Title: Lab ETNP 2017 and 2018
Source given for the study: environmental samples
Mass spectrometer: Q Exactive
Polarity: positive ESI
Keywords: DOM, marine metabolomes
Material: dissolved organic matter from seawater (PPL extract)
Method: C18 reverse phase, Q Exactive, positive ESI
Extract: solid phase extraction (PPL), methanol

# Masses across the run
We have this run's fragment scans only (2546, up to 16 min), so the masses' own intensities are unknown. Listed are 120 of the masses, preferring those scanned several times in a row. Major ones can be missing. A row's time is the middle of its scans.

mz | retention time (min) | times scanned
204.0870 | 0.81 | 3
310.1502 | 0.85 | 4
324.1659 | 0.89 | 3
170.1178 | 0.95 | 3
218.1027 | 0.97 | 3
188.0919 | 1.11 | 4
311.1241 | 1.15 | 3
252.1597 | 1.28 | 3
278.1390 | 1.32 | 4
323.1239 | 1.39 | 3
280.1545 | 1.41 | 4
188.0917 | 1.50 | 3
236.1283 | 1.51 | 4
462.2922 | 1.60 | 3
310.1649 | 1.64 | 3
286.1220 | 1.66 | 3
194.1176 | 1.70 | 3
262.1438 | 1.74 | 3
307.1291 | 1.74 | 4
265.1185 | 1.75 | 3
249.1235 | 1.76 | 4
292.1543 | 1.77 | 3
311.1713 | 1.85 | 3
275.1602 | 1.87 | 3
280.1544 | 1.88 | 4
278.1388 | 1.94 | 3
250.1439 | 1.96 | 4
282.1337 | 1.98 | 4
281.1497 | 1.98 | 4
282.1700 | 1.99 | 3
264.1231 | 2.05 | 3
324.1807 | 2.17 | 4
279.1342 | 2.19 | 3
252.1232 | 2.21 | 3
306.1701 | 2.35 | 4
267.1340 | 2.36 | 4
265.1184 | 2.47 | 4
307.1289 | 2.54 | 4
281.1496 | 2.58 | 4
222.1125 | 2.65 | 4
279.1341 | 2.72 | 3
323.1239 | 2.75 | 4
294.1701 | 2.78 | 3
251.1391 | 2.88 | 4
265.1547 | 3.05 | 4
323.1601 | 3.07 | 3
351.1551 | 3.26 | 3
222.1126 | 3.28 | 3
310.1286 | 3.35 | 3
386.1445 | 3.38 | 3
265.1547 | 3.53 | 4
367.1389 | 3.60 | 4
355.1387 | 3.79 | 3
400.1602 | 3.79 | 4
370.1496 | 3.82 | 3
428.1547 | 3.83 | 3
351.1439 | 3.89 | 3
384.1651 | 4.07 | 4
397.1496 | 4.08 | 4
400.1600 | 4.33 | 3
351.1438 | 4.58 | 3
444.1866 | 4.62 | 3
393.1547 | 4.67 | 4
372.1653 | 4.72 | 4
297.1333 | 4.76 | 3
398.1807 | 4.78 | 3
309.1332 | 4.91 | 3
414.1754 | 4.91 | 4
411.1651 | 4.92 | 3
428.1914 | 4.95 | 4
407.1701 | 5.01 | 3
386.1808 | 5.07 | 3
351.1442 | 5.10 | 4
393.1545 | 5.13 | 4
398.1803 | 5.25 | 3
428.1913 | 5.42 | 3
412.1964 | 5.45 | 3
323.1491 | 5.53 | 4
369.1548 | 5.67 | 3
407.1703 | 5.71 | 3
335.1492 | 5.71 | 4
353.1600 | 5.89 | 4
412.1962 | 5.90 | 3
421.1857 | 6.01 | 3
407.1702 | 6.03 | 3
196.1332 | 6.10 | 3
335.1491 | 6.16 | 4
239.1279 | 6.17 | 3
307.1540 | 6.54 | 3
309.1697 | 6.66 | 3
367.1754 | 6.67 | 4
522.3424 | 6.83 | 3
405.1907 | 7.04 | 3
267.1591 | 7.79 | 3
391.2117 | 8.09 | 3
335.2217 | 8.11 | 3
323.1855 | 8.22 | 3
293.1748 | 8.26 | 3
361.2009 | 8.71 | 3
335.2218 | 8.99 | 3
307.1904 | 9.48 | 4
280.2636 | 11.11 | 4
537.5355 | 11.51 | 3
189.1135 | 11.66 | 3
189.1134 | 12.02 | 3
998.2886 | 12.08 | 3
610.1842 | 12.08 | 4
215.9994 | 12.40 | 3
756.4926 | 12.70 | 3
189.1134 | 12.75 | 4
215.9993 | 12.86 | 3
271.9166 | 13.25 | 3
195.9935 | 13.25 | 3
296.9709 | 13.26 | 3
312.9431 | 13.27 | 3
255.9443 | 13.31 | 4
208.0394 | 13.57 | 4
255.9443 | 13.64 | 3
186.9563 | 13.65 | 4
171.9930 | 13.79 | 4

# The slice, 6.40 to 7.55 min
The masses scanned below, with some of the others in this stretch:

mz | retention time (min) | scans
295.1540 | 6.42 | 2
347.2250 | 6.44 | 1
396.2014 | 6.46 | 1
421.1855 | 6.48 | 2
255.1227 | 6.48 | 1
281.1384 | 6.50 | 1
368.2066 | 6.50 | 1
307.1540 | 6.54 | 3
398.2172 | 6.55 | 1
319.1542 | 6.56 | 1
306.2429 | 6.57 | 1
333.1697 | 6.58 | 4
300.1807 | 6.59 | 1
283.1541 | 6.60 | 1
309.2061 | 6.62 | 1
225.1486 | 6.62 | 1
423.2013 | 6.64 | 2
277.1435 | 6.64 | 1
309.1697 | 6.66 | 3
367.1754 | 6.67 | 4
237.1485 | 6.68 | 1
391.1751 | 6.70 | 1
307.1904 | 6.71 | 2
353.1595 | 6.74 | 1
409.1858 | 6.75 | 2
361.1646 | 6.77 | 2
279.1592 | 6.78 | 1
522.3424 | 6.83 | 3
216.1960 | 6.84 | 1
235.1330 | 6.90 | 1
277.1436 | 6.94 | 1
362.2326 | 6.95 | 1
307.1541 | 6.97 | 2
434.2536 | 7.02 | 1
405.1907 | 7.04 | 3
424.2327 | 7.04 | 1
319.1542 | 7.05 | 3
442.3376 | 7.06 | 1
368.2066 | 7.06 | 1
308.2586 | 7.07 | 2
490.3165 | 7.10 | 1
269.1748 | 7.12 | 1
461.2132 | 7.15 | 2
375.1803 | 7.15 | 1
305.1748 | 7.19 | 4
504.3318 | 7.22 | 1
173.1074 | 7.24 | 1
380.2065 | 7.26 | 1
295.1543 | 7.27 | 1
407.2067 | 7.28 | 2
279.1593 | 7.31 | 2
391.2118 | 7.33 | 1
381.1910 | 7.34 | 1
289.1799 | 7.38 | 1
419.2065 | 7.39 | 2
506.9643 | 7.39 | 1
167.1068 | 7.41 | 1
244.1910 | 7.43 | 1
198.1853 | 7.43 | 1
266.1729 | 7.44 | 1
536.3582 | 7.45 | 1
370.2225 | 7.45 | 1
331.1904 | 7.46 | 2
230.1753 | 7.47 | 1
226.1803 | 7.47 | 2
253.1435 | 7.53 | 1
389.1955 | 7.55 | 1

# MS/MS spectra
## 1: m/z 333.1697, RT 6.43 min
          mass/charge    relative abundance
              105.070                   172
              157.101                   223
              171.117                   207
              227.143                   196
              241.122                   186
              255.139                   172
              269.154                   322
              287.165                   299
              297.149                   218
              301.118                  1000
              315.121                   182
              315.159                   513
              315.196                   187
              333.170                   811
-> Composition C19H25O5+; not identified further. Estimated probability 1.00.
Peak assignments:
- 333.170: C19H25O5+ precursor
- 315.159: C19H23O4+ (H2O lost)
- 297.149: C19H21O3+ (2 H2O lost)
- 287.165: C18H23O3+ (CH2O2 lost)
- 269.154: C18H21O2+ (CH2O2 + H2O lost)
- 255.139: C17H19O2+ (C2H6O3 lost)
- 241.122: C16H17O2+ (C3H8O3 lost)
- 227.143: C16H19O+
- 171.117: C13H15+
- 157.101: C12H13+
- 105.070: C8H9+

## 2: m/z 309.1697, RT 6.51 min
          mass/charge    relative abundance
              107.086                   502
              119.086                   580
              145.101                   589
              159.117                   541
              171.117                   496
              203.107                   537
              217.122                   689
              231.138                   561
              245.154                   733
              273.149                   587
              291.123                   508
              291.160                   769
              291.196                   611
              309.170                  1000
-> Composition C17H25O5+; not identified further. Estimated probability 1.00.
Peak assignments:
- 309.170: C17H25O5+ precursor
- 291.160: C17H23O4+ (H2O lost)
- 273.149: C17H21O3+ (2 H2O lost)
- 245.154: C16H21O2+ (CH2O2 + H2O lost)
- 231.138: C15H19O2+ (C2H6O3 lost)
- 217.122: C14H17O2+ (C3H8O3 lost)
- 203.107: C13H15O2+
- 171.117: C13H15+
- 159.117: C12H15+
- 119.086: C9H11+
- 107.086: C8H11+

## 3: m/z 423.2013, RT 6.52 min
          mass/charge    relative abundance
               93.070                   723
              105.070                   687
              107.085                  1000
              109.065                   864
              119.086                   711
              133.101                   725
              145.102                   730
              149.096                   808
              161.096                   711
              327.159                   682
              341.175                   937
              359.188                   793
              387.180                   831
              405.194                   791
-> Best ion formula, uncertain: C22H31O8+. Estimated probability 0.67.
Peak assignments:
- 387.180: C22H27O6+ (2 H2O lost)
- 341.175: C21H25O4+
- 327.159: C20H23O4+
- 161.096: C11H13O+
- 149.096: C10H13O+
- 119.086: C9H11+
- 109.065: C7H9O+
- 107.085: C8H11+
- 105.070: C8H9+
- 93.070: C7H9+

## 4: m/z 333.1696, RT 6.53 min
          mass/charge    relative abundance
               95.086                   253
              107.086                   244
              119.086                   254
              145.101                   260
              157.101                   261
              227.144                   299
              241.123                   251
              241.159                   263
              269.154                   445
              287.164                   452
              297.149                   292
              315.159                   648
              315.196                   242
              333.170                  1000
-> Composition C19H25O5+; not identified further. Estimated probability 1.00.
Peak assignments:
- 333.170: C19H25O5+ precursor
- 315.159: C19H23O4+ (H2O lost)
- 297.149: C19H21O3+ (2 H2O lost)
- 287.164: C18H23O3+ (CH2O2 lost)
- 269.154: C18H21O2+ (CH2O2 + H2O lost)
- 241.159: C17H21O+ (C2H4O4 lost)
- 241.123: C16H17O2+ (C3H8O3 lost)
- 227.144: C16H19O+
- 157.101: C12H13+
- 119.086: C9H11+
- 107.086: C8H11+
- 95.086: C7H11+

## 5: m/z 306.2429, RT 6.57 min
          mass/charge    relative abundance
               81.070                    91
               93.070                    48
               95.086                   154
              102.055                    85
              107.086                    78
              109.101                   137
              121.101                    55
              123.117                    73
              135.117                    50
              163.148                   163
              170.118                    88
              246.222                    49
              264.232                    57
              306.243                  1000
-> Composition C19H32NO2+; not identified further. Estimated probability 0.99.
Peak assignments:
- 306.243: C19H32NO2+ precursor
- 264.232: C17H30NO+ (C2H2O lost)
- 246.222: C17H28N+ (C2H4O2 lost)
- 170.118: C9H16NO2+
- 163.148: C12H19+
- 135.117: C10H15+
- 123.117: C9H15+
- 109.101: C8H13+
- 107.086: C8H11+
- 102.055: C4H8NO2+
- 95.086: C7H11+
- 93.070: C7H9+
- 81.070: C6H9+

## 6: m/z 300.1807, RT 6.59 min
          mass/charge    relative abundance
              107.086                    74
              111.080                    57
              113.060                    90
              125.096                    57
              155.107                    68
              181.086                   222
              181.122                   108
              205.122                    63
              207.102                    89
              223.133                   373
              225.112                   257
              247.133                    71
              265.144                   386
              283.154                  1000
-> C15H26NO5+; most likely C15H22O5 as [M+NH4]+. No structure assigned. Estimated probability 0.99.
Peak assignments:
- 283.154: C15H23O5+ (NH3 lost)
- 265.144: C15H21O4+ (H2O + NH3 lost)
- 247.133: C15H19O3+ (2 H2O + NH3 lost)
- 225.112: C12H17O4+ (C3H9NO lost)
- 223.133: C13H19O3+ (C2H7NO2 lost)
- 207.102: C12H15O3+
- 205.122: C13H17O2+
- 181.122: C11H17O2+
- 181.086: C10H13O3+
- 155.107: C9H15O2+
- 125.096: C8H13O+
- 113.060: C6H9O2+
- 111.080: C7H11O+
- 107.086: C8H11+

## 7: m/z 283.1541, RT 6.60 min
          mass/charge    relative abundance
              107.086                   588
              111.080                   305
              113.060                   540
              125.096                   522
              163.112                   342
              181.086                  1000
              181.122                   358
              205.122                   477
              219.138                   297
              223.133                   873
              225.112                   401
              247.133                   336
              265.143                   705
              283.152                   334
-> Comes out with scan 6, and together they fit one molecule, C15H22O5, as [M+NH4]+ there and [M+H]+ here. So this ion is probably C15H23O5+.
Peak assignments:
- 283.152: C15H23O5+ precursor
- 265.143: C15H21O4+ (H2O lost)
- 247.133: C15H19O3+ (2 H2O lost)
- 225.112: C12H17O4+ (C3H6O lost)
- 223.133: C13H19O3+ (C2H4O2 lost)
- 219.138: C14H19O2+ (CH2O2 + H2O lost)
- 205.122: C13H17O2+ (C2H6O3 lost)
- 181.122: C11H17O2+
- 181.086: C10H13O3+
- 163.112: C11H15O+
- 125.096: C8H13O+
- 113.060: C6H9O2+
- 111.080: C7H11O+
- 107.086: C8H11+

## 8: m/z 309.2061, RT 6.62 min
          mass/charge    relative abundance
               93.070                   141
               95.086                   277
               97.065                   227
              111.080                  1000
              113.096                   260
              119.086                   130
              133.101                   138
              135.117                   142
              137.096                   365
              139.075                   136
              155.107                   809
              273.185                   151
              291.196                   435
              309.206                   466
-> Composition C18H29O4+; not identified further. Estimated probability 0.99.
Peak assignments:
- 309.206: C18H29O4+ precursor
- 291.196: C18H27O3+ (H2O lost)
- 273.185: C18H25O2+ (2 H2O lost)
- 155.107: C9H15O2+
- 139.075: C8H11O2+
- 137.096: C9H13O+
- 135.117: C10H15+
- 119.086: C9H11+
- 113.096: C7H13O+
- 111.080: C7H11O+
- 97.065: C6H9O+
- 95.086: C7H11+
- 93.070: C7H9+

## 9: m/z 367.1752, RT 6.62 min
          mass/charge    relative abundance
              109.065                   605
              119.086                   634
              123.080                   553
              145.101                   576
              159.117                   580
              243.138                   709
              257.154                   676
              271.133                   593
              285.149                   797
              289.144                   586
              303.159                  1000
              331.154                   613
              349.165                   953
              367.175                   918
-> Composition C19H27O7+; not identified further. Estimated probability 1.00.
Peak assignments:
- 367.175: C19H27O7+ precursor
- 349.165: C19H25O6+ (H2O lost)
- 331.154: C19H23O5+ (2 H2O lost)
- 303.159: C18H23O4+ (CH2O2 + H2O lost)
- 289.144: C17H21O4+ (C2H6O3 lost)
- 285.149: C18H21O3+
- 271.133: C17H19O3+
- 257.154: C17H21O2+
- 243.138: C16H19O2+
- 159.117: C12H15+
- 123.080: C8H11O+
- 119.086: C9H11+
- 109.065: C7H9O+

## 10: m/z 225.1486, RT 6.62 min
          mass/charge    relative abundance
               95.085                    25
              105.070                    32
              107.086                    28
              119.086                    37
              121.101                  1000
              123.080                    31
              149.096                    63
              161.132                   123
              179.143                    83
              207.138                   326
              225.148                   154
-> C13H21O3+; most likely C13H20O3 as [M+H]+. No structure assigned. Estimated probability 0.94.
Peak assignments:
- 225.148: C13H21O3+ precursor
- 207.138: C13H19O2+ (H2O lost)
- 179.143: C12H19O+ (CH2O2 lost)
- 161.132: C12H17+ (CH2O2 + H2O lost)
- 149.096: C10H13O+ (C3H8O2 lost)

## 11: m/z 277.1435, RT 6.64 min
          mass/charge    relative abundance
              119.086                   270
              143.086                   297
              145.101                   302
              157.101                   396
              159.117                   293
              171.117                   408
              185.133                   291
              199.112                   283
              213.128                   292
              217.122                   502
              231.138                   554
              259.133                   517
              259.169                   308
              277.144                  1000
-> Level 3: related to the [M+H]+ ion of a known compound, CC(C(=O)O)=C1CCC2(C)CCC(=O)C(C)C2C1=O, with +C (+12.0000 Da). That gives C16H20O4 ([M+H]+). The formula is firmer than the structure.
Peak assignments:
- 277.144: C16H21O4+ precursor
- 259.133: C16H19O3+ (H2O lost)
- 231.138: C15H19O2+ (CH2O2 lost)
- 217.122: C14H17O2+ (C2H4O2 lost)
- 213.128: C15H17O+ (CH2O2 + H2O lost)
- 185.133: C14H17+ (C2H4O4 lost)
- 171.117: C13H15+
- 159.117: C12H15+
- 157.101: C12H13+
- 143.086: C11H11+
- 119.086: C9H11+

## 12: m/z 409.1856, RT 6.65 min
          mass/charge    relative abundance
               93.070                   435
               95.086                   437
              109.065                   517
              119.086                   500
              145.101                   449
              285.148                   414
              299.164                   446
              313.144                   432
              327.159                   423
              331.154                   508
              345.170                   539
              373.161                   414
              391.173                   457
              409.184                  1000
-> C21H29O8+; most likely C21H28O8 as [M+H]+. No structure assigned. Estimated probability 0.92. Likely class: Prenol lipids.
Peak assignments:
- 409.184: C21H29O8+ precursor
- 345.170: C20H25O5+ (CH2O2 + H2O lost)
- 331.154: C19H23O5+ (C2H6O3 lost)
- 327.159: C20H23O4+
- 313.144: C19H21O4+
- 299.164: C19H23O3+
- 285.148: C18H21O3+
- 119.086: C9H11+
- 109.065: C7H9O+
- 95.086: C7H11+
- 93.070: C7H9+

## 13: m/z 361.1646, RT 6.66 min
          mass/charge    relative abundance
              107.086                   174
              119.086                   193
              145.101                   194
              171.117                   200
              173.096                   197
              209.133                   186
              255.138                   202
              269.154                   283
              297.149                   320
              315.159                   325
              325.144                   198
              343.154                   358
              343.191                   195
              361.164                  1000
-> Composition C20H25O6+; not identified further. Estimated probability 1.00.
Peak assignments:
- 361.164: C20H25O6+ precursor
- 343.154: C20H23O5+ (H2O lost)
- 325.144: C20H21O4+ (2 H2O lost)
- 315.159: C19H23O4+ (CH2O2 lost)
- 297.149: C19H21O3+ (CH2O2 + H2O lost)
- 269.154: C18H21O2+ (C2H4O4 lost)
- 255.138: C17H19O2+
- 209.133: C16H17+
- 173.096: C12H13O+
- 171.117: C13H15+
- 119.086: C9H11+
- 107.086: C8H11+

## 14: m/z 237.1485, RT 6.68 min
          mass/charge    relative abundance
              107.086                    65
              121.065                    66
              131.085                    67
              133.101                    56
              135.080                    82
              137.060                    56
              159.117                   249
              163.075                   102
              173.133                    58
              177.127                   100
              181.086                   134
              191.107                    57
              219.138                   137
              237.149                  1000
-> C14H21O3+; most likely C14H20O3 as [M+H]+. No structure assigned. Estimated probability 0.90.
Peak assignments:
- 237.149: C14H21O3+ precursor
- 219.138: C14H19O2+ (H2O lost)
- 191.107: C12H15O2+ (C2H6O lost)
- 181.086: C10H13O3+ (C4H8 lost)
- 177.127: C12H17O+ (C2H4O2 lost)
- 173.133: C13H17+ (CH2O2 + H2O lost)
- 163.075: C10H11O2+ (C4H10O lost)
- 159.117: C12H15+ (C2H6O3 lost)
- 137.060: C8H9O2+
- 135.080: C9H11O+
- 131.085: C10H11+
- 121.065: C8H9O+
- 107.086: C8H11+

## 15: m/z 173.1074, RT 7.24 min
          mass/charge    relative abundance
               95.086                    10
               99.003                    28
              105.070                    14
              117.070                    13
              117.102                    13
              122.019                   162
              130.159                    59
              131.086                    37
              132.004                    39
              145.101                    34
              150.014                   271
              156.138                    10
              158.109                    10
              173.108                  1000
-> Low-mass fragments fit 131.086 C10H11+, 105.070 C8H9+. No formula scored well. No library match.

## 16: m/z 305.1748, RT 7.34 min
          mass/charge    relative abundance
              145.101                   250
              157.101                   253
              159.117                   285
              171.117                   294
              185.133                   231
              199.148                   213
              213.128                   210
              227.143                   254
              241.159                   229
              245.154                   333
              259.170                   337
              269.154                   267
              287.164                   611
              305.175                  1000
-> Composition C18H25O4+; not identified further. Estimated probability 1.00.
Peak assignments:
- 305.175: C18H25O4+ precursor
- 287.164: C18H23O3+ (H2O lost)
- 269.154: C18H21O2+ (2 H2O lost)
- 259.170: C17H23O2+ (CH2O2 lost)
- 245.154: C16H21O2+ (C2H4O2 lost)
- 241.159: C17H21O+ (CH2O2 + H2O lost)
- 227.143: C16H19O+ (C2H6O3 lost)
- 213.128: C15H17O+ (C3H8O3 lost)
- 199.148: C15H19+
- 185.133: C14H17+
- 171.117: C13H15+
- 159.117: C12H15+
- 157.101: C12H13+

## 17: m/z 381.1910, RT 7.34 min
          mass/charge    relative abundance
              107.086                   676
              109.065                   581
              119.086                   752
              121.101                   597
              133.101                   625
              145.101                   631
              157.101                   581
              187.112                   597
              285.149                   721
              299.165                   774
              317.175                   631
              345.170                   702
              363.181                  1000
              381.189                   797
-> C20H29O7+; most likely C20H28O7 as [M+H]+. No structure assigned. Estimated probability 0.96.
Peak assignments:
- 381.189: C20H29O7+ precursor
- 363.181: C20H27O6+ (H2O lost)
- 345.170: C20H25O5+ (2 H2O lost)
- 317.175: C19H25O4+ (CH2O2 + H2O lost)
- 299.165: C19H23O3+
- 285.149: C18H21O3+
- 187.112: C13H15O+
- 157.101: C12H13+
- 119.086: C9H11+
- 109.065: C7H9O+
- 107.086: C8H11+

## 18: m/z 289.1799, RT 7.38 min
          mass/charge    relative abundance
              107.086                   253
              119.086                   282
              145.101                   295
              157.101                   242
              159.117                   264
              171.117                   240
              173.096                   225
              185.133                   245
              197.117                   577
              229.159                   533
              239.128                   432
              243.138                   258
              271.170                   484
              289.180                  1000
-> Composition C18H25O3+; not identified further. Estimated probability 0.99.
Peak assignments:
- 289.180: C18H25O3+ precursor
- 271.170: C18H23O2+ (H2O lost)
- 243.138: C16H19O2+ (C2H6O lost)
- 229.159: C16H21O+ (C2H4O2 lost)
- 197.117: C11H17O3+ (C7H8 lost)
- 185.133: C14H17+
- 173.096: C12H13O+
- 171.117: C13H15+
- 159.117: C12H15+
- 157.101: C12H13+
- 119.086: C9H11+
- 107.086: C8H11+

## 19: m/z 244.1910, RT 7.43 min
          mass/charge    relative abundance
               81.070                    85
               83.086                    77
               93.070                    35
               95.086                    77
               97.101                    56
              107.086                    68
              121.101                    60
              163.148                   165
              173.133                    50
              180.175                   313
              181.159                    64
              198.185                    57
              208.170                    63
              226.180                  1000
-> C13H26NO3+; most likely C13H25NO3 as [M+H]+. No structure assigned. Estimated probability 0.99.
Peak assignments:
- 226.180: C13H24NO2+ (H2O lost)
- 208.170: C13H22NO+ (2 H2O lost)
- 198.185: C12H24NO+ (CH2O2 lost)
- 181.159: C12H21O+ (CH5NO2 lost)
- 180.175: C12H22N+ (CH2O2 + H2O lost)
- 173.133: C13H17+
- 163.148: C12H19+
- 107.086: C8H11+
- 97.101: C7H13+
- 95.086: C7H11+
- 83.086: C6H11+
- 81.070: C6H9+
Candidates for C13H25NO3 [M+H]+, with the chance of each:
- 13-amino-13-oxotridecanoic acid, NC(=O)CCCCCCCCCCCC(=O)O (in silico), p=0.21
- none of these, p=0.79

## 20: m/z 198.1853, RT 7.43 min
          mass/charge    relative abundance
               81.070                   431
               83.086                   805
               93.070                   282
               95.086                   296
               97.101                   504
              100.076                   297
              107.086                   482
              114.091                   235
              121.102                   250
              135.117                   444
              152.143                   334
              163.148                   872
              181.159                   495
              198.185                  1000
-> Composition C12H24NO+; not identified further. Estimated probability 1.00.
Peak assignments:
- 198.185: C12H24NO+ precursor
- 181.159: C12H21O+ (NH3 lost)
- 163.148: C12H19+ (H2O + NH3 lost)
- 152.143: C10H18N+ (C2H6O lost)
- 135.117: C10H15+
- 114.091: C6H12NO+ (C6H12 lost)
- 107.086: C8H11+
- 100.076: C5H10NO+ (C7H14 lost)
- 97.101: C7H13+
- 95.086: C7H11+
- 93.070: C7H9+
- 83.086: C6H11+
- 81.070: C6H9+

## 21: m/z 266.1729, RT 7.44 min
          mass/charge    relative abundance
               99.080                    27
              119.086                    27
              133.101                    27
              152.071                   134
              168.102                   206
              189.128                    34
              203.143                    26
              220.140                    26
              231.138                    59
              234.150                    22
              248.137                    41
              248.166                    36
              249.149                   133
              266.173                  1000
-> Composition C13H25NNaO3+; not identified further. This ion alone may not settle the call.

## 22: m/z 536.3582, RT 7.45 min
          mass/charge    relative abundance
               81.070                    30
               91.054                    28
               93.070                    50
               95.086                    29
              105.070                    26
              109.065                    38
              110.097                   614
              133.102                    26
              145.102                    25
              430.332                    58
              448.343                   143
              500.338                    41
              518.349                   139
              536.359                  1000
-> Composition C30H50NO7+; not identified further. Estimated probability 0.99.
Peak assignments:
- 536.359: C30H50NO7+ precursor
- 518.349: C30H48NO6+ (H2O lost)
- 500.338: C30H46NO5+ (2 H2O lost)
- 448.343: C27H46NO4+ (C3H4O3 lost)
- 430.332: C27H44NO3+
- 110.097: C7H12N+
- 109.065: C7H9O+
- 105.070: C8H9+
- 95.086: C7H11+
- 93.070: C7H9+
- 91.054: C7H7+
- 81.070: C6H9+

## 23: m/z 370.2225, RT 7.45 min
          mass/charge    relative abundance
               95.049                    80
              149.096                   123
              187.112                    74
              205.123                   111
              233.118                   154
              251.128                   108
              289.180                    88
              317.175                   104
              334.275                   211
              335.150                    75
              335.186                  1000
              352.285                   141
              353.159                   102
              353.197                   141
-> C19H32NO6+; most likely C19H28O6 as [M+NH4]+. No structure assigned. Estimated probability 0.94.
Peak assignments:
- 353.197: C19H29O6+ (NH3 lost)
- 335.186: C19H27O5+ (H2O + NH3 lost)
- 317.175: C19H25O4+ (2 H2O + NH3 lost)
- 289.180: C18H25O3+
- 251.128: C14H19O4+
- 205.123: C13H17O2+
- 187.112: C13H15O+
- 149.096: C10H13O+
- 95.049: C6H7O+

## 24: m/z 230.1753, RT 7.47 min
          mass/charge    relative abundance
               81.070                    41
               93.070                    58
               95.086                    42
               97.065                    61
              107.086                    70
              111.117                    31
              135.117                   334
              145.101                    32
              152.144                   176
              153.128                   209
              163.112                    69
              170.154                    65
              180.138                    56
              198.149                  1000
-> C12H24NO3+; most likely C12H23NO3 as [M+H]+. No structure assigned. Estimated probability 1.00.
Peak assignments:
- 198.149: C11H20NO2+ (CH4O lost)
- 180.138: C11H18NO+
- 170.154: C10H20NO+ (C2H4O2 lost)
- 163.112: C11H15O+
- 153.128: C10H17O+ (C2H7NO2 lost)
- 152.144: C10H18N+ (C2H6O3 lost)
- 135.117: C10H15+
- 107.086: C8H11+
- 97.065: C6H9O+
- 95.086: C7H11+
- 93.070: C7H9+
- 81.070: C6H9+

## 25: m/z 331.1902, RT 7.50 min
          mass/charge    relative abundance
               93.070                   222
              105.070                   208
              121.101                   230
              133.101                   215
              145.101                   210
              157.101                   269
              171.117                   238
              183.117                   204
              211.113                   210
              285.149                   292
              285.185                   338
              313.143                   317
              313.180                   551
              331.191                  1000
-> Composition C20H27O4+; not identified further. Estimated probability 1.00.
Peak assignments:
- 331.191: C20H27O4+ precursor
- 313.180: C20H25O3+ (H2O lost)
- 285.185: C19H25O2+ (CH2O2 lost)
- 285.149: C18H21O3+ (C2H6O lost)
- 211.113: C15H15O+
- 183.117: C14H15+
- 171.117: C13H15+
- 157.101: C12H13+
- 105.070: C8H9+
- 93.070: C7H9+

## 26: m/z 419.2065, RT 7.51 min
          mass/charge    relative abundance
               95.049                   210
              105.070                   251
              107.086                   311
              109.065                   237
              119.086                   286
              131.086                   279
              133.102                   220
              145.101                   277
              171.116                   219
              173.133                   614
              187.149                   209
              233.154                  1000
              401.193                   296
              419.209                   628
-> C23H31O7+; most likely C23H30O7 as [M+H]+. No structure assigned. Estimated probability 0.73.
Peak assignments:
- 419.209: C23H31O7+ precursor
- 233.154: C15H21O2+
- 187.149: C14H19+
- 173.133: C13H17+
- 171.116: C13H15+
- 131.086: C10H11+
- 119.086: C9H11+
- 109.065: C7H9O+
- 107.086: C8H11+
- 105.070: C8H9+
- 95.049: C6H7O+

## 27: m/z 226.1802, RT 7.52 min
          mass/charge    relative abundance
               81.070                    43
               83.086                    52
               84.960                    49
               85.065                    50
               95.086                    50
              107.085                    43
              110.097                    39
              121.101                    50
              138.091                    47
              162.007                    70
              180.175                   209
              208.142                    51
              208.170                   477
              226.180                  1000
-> Comes out with scan 19, and together they fit one molecule, C13H25NO3, as [M+H]+ there and [M+H-H2O]+ here. The ion is then C13H24NO2+.
Peak assignments:
- 226.180: C13H24NO2+ precursor
- 208.170: C13H22NO+ (H2O lost)
- 180.175: C12H22N+ (CH2O2 lost)
- 138.091: C8H12NO+ (C5H12O lost)
- 110.097: C7H12N+
- 107.085: C8H11+
- 95.086: C7H11+
- 85.065: C5H9O+
- 83.086: C6H11+
- 81.070: C6H9+

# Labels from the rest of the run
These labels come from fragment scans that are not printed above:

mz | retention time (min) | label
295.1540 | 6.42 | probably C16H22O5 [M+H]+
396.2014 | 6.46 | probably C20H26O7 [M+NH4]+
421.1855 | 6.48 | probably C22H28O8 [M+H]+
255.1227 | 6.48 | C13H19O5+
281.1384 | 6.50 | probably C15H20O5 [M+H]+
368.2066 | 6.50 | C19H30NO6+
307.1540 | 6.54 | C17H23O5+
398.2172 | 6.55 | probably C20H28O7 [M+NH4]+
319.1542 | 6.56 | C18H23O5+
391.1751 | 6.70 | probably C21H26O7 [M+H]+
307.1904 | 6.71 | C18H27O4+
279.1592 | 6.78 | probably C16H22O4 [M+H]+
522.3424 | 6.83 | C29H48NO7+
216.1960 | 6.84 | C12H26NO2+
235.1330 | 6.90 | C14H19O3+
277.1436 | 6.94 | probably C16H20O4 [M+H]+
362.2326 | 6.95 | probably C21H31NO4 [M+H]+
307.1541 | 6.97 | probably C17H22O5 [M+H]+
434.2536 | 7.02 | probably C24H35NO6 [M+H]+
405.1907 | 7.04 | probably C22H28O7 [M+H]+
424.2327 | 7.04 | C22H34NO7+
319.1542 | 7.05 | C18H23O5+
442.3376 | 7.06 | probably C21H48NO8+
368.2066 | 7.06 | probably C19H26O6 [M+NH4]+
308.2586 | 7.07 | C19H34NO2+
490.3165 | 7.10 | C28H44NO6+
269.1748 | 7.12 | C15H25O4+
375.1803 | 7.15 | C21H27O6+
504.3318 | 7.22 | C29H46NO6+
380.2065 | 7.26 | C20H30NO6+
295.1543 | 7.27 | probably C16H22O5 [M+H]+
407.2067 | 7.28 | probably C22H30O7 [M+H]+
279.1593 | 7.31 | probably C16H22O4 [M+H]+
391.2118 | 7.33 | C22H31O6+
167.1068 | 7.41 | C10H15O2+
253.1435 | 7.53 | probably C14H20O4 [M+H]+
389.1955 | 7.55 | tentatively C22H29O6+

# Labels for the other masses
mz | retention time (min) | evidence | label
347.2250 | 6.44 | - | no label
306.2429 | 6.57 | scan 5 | C19H32NO2+
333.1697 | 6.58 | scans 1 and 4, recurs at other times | C19H25O5+ (perhaps background, or a peak's tail)
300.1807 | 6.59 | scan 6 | probably C15H22O5 [M+NH4]+
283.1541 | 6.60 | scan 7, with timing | probably [M+H]+ of the molecule that gives 300.1807 (C15H22O5)
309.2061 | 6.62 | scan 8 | C18H29O4+
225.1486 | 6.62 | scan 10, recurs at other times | probably C13H20O3 [M+H]+ (perhaps background, or a peak's tail)
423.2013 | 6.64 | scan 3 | tentatively C22H31O8+
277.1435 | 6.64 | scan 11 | probably C16H20O4 [M+H]+
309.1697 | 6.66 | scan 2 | C17H25O5+
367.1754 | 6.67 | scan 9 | C19H27O7+
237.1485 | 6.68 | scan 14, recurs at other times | probably C14H20O3 [M+H]+ (perhaps background, or a peak's tail)
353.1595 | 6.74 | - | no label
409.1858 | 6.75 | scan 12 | probably C21H28O8 [M+H]+
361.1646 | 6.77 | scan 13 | C20H25O6+
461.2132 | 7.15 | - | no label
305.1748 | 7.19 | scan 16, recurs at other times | C18H25O4+ (perhaps background, or a peak's tail)
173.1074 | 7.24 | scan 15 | no label
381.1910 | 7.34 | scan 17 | probably C20H28O7 [M+H]+
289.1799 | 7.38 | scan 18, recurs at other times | C18H25O3+ (perhaps background, or a peak's tail)
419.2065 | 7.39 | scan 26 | probably C23H30O7 [M+H]+
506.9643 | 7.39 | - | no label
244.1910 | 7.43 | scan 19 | probably C13H25NO3 [M+H]+
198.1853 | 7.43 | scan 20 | C12H24NO+
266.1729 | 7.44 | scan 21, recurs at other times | probably C13H25NNaO3+ (perhaps background, or a peak's tail)
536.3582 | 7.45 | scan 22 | C30H50NO7+
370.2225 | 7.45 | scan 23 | probably C19H28O6 [M+NH4]+
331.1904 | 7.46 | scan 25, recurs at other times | C20H27O4+ (perhaps background, or a peak's tail)
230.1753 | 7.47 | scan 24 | probably C12H23NO3 [M+H]+
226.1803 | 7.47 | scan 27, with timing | probably [M+H-H2O]+ of the molecule that gives 244.1910 (C13H25NO3)

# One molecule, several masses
- At 6.59 min, 2 masses probably come from one molecule, C15H22O5: 300.1807 [M+NH4]+ and 283.1541 [M+H]+.
- At 7.43 min, 2 masses probably come from one molecule, C13H25NO3: 244.1910 [M+H]+ and 226.1803 [M+H-H2O]+.